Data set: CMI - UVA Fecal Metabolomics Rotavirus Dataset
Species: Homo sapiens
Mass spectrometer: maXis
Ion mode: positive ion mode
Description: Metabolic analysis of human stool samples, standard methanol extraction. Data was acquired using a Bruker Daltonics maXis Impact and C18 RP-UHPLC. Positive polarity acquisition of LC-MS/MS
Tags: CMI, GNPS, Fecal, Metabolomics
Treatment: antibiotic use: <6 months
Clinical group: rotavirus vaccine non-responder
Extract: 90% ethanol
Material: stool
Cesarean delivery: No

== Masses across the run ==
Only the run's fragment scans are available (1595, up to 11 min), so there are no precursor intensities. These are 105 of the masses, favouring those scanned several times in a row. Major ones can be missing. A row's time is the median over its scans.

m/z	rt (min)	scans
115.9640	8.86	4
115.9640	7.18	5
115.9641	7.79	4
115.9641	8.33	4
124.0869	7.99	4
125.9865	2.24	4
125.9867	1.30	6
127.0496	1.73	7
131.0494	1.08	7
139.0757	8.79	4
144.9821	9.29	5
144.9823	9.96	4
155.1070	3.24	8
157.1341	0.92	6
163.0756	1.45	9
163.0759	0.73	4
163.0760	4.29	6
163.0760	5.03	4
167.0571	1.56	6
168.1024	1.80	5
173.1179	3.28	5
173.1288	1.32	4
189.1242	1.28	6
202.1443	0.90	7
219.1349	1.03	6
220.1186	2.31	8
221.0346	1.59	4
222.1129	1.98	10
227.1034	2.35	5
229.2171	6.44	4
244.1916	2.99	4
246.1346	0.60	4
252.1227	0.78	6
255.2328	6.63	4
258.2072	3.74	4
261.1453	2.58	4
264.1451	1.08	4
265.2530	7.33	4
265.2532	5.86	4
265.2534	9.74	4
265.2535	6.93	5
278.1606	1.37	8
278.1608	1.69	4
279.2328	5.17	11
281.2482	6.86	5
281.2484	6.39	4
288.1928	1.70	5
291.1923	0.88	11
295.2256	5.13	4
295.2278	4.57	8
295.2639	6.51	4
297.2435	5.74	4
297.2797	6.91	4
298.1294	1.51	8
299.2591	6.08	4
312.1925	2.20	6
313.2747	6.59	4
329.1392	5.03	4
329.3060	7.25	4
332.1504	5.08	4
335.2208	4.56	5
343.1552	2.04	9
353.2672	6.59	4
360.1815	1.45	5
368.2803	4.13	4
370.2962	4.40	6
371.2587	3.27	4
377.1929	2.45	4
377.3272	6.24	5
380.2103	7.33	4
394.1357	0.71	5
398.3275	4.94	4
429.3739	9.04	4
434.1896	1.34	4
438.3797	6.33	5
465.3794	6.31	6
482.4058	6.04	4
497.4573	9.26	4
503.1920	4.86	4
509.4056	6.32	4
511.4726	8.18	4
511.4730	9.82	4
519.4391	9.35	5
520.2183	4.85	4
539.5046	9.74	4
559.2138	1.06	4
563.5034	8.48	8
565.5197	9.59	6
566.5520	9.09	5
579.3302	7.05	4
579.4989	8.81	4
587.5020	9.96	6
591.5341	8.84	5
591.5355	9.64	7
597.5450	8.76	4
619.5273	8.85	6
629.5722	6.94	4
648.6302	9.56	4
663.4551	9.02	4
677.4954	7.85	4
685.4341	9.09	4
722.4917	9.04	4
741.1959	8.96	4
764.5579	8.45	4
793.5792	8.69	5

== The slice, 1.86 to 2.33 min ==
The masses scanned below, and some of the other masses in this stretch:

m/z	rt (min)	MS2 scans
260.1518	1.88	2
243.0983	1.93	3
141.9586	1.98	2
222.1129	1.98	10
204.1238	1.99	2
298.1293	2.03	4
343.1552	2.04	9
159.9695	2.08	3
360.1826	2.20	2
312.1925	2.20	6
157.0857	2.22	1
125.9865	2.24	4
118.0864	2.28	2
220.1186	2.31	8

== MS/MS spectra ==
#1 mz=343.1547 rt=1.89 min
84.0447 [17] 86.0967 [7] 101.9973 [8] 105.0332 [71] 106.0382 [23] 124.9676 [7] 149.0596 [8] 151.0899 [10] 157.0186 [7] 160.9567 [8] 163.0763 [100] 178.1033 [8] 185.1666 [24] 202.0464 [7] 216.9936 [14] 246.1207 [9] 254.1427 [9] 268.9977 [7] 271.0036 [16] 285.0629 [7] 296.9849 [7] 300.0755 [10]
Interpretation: Likely Di(propylene glycol) dibenzoate, CC(COCC(C)OC(=O)c1ccccc1)OC(=O)c1ccccc1 or a close isomer (C20H22O5, [M+H]+). Estimated probability 0.74.
Peak formulas, by exact mass:
105.0332 = C7H5O+
149.0596 = C9H9O2+
163.0763 = C10H11O2+
Ranked candidates for C20H22O5 [M+H]+:
Di(propylene glycol) dibenzoate, CC(COCC(C)OC(=O)c1ccccc1)OC(=O)c1ccccc1 0.44
2-(2-benzoyloxypropoxy)propyl benzoate, CC(COC(=O)c1ccccc1)OCC(C)OC(=O)c1ccccc1 0.25
3-(3-benzoyloxypropoxy)propyl benzoate, O=C(OCCCOCCCOC(=O)c1ccccc1)c1ccccc1 0.14
none of these 0.17

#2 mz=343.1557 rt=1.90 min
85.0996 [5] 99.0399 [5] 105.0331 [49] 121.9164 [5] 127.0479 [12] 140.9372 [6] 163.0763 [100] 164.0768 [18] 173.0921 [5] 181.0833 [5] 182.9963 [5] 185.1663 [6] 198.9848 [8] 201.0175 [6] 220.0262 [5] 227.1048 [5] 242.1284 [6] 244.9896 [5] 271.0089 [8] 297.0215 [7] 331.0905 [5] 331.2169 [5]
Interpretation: Likely Di(propylene glycol) dibenzoate, CC(COCC(C)OC(=O)c1ccccc1)OC(=O)c1ccccc1 or a close isomer (C20H22O5, [M+H]+). Estimated probability 0.74.
Peak formulas, by exact mass:
105.0331 = C7H5O+
163.0763 = C10H11O2+
Ranked candidates for C20H22O5 [M+H]+:
Di(propylene glycol) dibenzoate, CC(COCC(C)OC(=O)c1ccccc1)OC(=O)c1ccccc1 0.45
2-(2-benzoyloxypropoxy)propyl benzoate, CC(COC(=O)c1ccccc1)OCC(C)OC(=O)c1ccccc1 0.07
3-(3-benzoyloxypropoxy)propyl benzoate, O=C(OCCCOCCCOC(=O)c1ccccc1)c1ccccc1 0.07
none of these 0.41

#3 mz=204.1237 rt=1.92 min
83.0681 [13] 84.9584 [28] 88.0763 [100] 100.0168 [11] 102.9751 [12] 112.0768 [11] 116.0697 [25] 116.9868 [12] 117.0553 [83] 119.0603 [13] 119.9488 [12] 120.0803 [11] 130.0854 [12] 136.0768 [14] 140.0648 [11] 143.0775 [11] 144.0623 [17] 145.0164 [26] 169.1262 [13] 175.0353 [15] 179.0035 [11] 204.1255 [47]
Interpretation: Composition C9H18NO4+; not identified further.

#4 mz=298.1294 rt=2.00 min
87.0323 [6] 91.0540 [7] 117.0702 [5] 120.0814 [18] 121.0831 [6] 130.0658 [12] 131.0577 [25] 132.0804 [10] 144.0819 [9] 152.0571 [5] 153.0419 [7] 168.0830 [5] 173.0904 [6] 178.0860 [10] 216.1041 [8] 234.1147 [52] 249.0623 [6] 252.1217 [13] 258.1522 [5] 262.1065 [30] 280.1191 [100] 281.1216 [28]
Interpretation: Likely formula C14H19NO6 ([M+H]+, ion C14H20NO6+). Estimated probability 0.94.
Peak formulas, by exact mass:
91.0540 = C7H7+
117.0702 = C9H9+
120.0814 = C8H10N+
130.0658 = C9H8N+
132.0804 = C9H10N+
144.0819 = C10H10N+
178.0860 = C10H12NO2+
262.1065 = C14H16NO4+ loss of 2 H2O
280.1191 = C14H18NO5+ loss of H2O
Ranked candidates for C14H19NO6 [M+H]+:
O=C(O)C(Cc1ccccc1)NCC1(O)OCC(O)C1O 0.24
O=C(O)C(Cc1ccccc1)NCC(=O)C(O)C(O)CO 0.19
none of these 0.57

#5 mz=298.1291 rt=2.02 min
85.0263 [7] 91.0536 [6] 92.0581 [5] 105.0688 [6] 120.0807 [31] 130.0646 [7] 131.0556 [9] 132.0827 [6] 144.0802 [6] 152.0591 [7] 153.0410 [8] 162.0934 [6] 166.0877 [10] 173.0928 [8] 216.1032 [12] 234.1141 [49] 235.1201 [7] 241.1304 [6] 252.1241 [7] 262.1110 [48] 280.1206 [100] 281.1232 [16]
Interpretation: Composition C14H20NO6+; not identified further. A better scan would help confirm this.

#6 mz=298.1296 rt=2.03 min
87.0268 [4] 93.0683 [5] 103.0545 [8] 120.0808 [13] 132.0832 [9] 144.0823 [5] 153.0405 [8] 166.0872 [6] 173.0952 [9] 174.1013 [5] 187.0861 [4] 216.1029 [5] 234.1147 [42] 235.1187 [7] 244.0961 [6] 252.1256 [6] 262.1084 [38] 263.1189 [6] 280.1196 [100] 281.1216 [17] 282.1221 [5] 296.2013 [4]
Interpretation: Composition C14H20NO6+; not identified further. A better scan would help confirm this.

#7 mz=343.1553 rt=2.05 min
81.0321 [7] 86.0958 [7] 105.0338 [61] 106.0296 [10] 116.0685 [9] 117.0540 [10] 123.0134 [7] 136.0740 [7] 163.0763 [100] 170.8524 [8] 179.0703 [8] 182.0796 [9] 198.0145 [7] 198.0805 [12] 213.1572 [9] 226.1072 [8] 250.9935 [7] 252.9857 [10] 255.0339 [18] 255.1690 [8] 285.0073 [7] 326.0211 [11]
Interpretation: Likely Di(propylene glycol) dibenzoate, CC(COCC(C)OC(=O)c1ccccc1)OC(=O)c1ccccc1 or a close isomer (C20H22O5, [M+H]+). Estimated probability 0.71.
Peak formulas, by exact mass:
105.0338 = C7H5O+
117.0540 = C5H9O3+
163.0763 = C10H11O2+
179.0703 = C10H11O3+
Ranked candidates for C20H22O5 [M+H]+:
Di(propylene glycol) dibenzoate, CC(COCC(C)OC(=O)c1ccccc1)OC(=O)c1ccccc1 0.36
2-(2-benzoyloxypropoxy)propyl benzoate, CC(COC(=O)c1ccccc1)OCC(C)OC(=O)c1ccccc1 0.22
3-(3-benzoyloxypropoxy)propyl benzoate, O=C(OCCCOCCCOC(=O)c1ccccc1)c1ccccc1 0.13
3-(2-benzoyloxypropoxy)propyl benzoate, CC(COCCCOC(=O)c1ccccc1)OC(=O)c1ccccc1 0.03
none of these 0.26

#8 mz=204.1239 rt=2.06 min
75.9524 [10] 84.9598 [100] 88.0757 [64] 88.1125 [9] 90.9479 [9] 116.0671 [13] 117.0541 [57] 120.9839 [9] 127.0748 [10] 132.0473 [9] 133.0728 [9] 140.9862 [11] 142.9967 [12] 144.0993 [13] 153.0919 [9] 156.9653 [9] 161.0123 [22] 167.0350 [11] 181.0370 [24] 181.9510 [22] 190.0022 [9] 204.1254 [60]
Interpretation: Low-mass fragments fit 117.0541 C5H9O3+, 88.1125 C5H14N+, 88.0757 C4H10NO+.

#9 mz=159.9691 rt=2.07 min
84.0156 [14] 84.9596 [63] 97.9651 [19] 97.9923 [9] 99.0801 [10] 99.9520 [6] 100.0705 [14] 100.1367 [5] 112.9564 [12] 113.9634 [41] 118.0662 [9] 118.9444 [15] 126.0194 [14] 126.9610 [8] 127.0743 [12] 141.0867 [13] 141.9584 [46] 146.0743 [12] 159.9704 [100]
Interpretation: Reads as inorganic or metal-containing ion. A better scan would help confirm this. Estimated probability 0.75.

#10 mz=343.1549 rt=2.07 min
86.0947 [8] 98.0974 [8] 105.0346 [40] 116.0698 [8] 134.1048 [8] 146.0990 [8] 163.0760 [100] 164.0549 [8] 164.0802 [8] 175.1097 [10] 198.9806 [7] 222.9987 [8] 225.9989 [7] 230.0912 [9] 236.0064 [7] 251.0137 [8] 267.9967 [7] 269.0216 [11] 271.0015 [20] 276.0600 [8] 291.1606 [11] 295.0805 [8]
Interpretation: Likely Di(propylene glycol) dibenzoate, CC(COCC(C)OC(=O)c1ccccc1)OC(=O)c1ccccc1 or a close isomer (C20H22O5, [M+H]+). Estimated probability 0.74.
Peak formulas, by exact mass:
105.0346 = C7H5O+
163.0760 = C10H11O2+
Ranked candidates for C20H22O5 [M+H]+:
Di(propylene glycol) dibenzoate, CC(COCC(C)OC(=O)c1ccccc1)OC(=O)c1ccccc1 0.45
3-(3-benzoyloxypropoxy)propyl benzoate, O=C(OCCCOCCCOC(=O)c1ccccc1)c1ccccc1 0.09
2-(2-benzoyloxypropoxy)propyl benzoate, CC(COC(=O)c1ccccc1)OCC(C)OC(=O)c1ccccc1 0.07
none of these 0.39

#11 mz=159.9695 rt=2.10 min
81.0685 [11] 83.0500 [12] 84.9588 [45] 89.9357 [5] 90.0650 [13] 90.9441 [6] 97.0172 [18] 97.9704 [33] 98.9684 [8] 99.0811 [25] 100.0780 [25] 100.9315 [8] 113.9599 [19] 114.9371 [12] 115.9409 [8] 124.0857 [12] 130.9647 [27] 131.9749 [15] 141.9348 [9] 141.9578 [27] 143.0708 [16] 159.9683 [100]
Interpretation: Reads as inorganic or metal-containing ion. Estimated probability 0.65.

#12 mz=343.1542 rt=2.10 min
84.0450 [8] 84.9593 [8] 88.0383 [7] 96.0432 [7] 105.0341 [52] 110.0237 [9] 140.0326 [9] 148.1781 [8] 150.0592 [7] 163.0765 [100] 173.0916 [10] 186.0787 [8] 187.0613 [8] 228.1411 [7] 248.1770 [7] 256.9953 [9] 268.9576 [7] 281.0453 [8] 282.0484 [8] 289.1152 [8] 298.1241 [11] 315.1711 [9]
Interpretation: Likely Di(propylene glycol) dibenzoate, CC(COCC(C)OC(=O)c1ccccc1)OC(=O)c1ccccc1 or a close isomer (C20H22O5, [M+H]+). Estimated probability 0.74.
Peak formulas, by exact mass:
105.0341 = C7H5O+
163.0765 = C10H11O2+
187.0613 = C8H11O5+
Ranked candidates for C20H22O5 [M+H]+:
Di(propylene glycol) dibenzoate, CC(COCC(C)OC(=O)c1ccccc1)OC(=O)c1ccccc1 0.45
2-(2-benzoyloxypropoxy)propyl benzoate, CC(COC(=O)c1ccccc1)OCC(C)OC(=O)c1ccccc1 0.15
3-(3-benzoyloxypropoxy)propyl benzoate, O=C(OCCCOCCCOC(=O)c1ccccc1)c1ccccc1 0.09
none of these 0.31

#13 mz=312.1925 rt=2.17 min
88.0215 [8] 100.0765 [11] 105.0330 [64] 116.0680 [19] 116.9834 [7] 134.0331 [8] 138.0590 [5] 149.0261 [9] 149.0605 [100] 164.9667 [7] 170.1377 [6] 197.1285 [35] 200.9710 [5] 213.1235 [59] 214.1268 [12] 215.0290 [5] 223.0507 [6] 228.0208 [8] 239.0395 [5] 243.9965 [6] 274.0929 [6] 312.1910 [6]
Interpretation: Best ion formula, uncertain: C15H26N3O4+. Estimated probability 0.53.
Peak formulas, by exact mass:
100.0765 = C5H10NO+
105.0330 = C7H5O+
149.0605 = C9H9O2+
197.1285 = C10H17N2O2+
213.1235 = C10H17N2O3+ loss of C5H9NO
312.1910 = precursor
Ranked candidates for C15H25N3O4 [M+H]+:
Val-pro-pro, CC(C)C(N)C(=O)N1CCCC1C(=O)N1CCCC1C(=O)O 0.44
none of these 0.56

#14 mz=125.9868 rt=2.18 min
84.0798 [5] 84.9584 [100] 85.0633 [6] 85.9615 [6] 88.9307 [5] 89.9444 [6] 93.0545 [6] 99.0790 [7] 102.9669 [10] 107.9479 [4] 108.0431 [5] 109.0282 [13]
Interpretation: Reads as calcium adduct ion (CaC3H4NO2+). Estimated probability 0.65.

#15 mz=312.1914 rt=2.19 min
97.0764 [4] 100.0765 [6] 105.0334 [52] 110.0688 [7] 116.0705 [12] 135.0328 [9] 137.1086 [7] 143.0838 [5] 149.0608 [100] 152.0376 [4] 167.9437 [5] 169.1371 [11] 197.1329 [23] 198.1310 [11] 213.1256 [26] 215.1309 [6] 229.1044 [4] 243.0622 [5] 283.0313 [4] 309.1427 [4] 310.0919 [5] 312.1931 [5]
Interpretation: Likely Val-pro-pro, CC(C)C(N)C(=O)N1CCCC1C(=O)N1CCCC1C(=O)O or a close isomer (C15H25N3O4, [M+H]+). A better scan would help confirm this. Estimated probability 0.71.
Peak formulas, by exact mass:
97.0764 = C5H9N2+
100.0765 = C5H10NO+
105.0334 = C7H5O+
116.0705 = C5H10NO2+
149.0608 = C9H9O2+
213.1256 = C13H15N3+•
312.1931 = precursor

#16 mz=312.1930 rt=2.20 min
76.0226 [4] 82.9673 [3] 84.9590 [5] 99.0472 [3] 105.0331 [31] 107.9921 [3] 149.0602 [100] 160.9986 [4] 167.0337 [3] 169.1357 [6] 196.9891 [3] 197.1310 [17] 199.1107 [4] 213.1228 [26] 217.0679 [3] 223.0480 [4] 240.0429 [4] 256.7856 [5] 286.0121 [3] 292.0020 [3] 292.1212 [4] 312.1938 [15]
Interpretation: Likely Val-pro-pro, CC(C)C(N)C(=O)N1CCCC1C(=O)N1CCCC1C(=O)O or a close isomer (C15H25N3O4, [M+H]+). A better scan would help confirm this. Estimated probability 0.77.
Peak formulas, by exact mass:
105.0331 = C7H5O+
149.0602 = C9H9O2+
213.1228 = C10H17N2O3+ loss of C5H9NO
312.1938 = precursor

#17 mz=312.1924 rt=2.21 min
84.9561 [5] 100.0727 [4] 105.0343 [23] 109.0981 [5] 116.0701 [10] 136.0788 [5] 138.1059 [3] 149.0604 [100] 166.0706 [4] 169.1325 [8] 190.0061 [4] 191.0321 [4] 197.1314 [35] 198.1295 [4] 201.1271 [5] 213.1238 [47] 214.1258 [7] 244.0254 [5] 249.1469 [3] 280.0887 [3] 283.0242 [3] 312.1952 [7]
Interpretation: Likely Val-pro-pro, CC(C)C(N)C(=O)N1CCCC1C(=O)N1CCCC1C(=O)O or a close isomer (C15H25N3O4, [M+H]+). A better scan would help confirm this. Estimated probability 0.74.
Peak formulas, by exact mass:
105.0343 = C7H5O+
116.0701 = C5H10NO2+
149.0604 = C9H9O2+
201.1271 = C14H17O+
213.1238 = C10H17N2O3+ loss of C5H9NO
312.1952 = precursor

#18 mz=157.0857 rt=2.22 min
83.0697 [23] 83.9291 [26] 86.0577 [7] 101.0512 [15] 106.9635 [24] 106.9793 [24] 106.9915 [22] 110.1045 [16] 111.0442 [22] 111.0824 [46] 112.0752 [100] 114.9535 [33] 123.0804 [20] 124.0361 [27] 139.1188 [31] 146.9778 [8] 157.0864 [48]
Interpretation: Precursor loses C2H6O to 111.0442. Low-mass fragments fit 123.0804 C8H11O+, 111.0442 C6H7O2+.

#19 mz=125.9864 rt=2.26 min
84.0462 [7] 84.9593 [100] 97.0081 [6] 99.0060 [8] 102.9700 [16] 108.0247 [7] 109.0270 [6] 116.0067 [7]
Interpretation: Reads as calcium adduct ion (CaC3H4NO2+). Estimated probability 0.65.

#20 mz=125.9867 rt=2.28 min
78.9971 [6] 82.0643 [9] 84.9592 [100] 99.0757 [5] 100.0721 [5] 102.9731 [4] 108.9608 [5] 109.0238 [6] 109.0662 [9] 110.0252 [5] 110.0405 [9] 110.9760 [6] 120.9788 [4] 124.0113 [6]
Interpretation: Reads as inorganic or metal-containing ion. A better scan would help confirm this. Estimated probability 0.78.

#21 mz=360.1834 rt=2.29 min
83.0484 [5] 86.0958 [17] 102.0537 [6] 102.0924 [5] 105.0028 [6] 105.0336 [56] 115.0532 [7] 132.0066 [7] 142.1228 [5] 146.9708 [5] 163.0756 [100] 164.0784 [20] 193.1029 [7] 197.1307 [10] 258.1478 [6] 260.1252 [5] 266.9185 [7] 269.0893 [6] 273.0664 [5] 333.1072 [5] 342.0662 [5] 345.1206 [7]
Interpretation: Composition C20H26NO5+; not identified further. A better scan would help confirm this. Estimated probability 0.96.
Peak formulas, by exact mass:
83.0484 = C5H7O+
86.0958 = C5H12N+
102.0924 = C5H12NO+
105.0336 = C7H5O+
142.1228 = C8H16NO+
163.0756 = C10H11O2+

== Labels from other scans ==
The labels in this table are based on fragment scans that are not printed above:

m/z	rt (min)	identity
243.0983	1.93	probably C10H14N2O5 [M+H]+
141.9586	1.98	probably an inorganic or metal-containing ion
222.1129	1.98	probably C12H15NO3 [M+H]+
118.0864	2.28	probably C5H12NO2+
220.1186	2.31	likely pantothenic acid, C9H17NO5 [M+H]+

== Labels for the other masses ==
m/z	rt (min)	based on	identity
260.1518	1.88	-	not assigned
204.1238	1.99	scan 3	probably C9H18NO4+
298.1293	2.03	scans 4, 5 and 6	probably C14H19NO6 [M+H]+
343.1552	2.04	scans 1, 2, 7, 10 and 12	likely Di(propylene glycol) dibenzoate or an isomer, C20H22O5 [M+H]+, usually a lab contaminant
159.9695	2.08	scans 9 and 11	probably an inorganic or metal-containing ion
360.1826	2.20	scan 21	probably C20H26NO5+
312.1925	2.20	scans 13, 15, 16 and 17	likely Val-pro-pro or an isomer, C15H25N3O4 [M+H]+
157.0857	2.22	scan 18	not assigned
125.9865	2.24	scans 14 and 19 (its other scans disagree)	probably a calcium adduct ion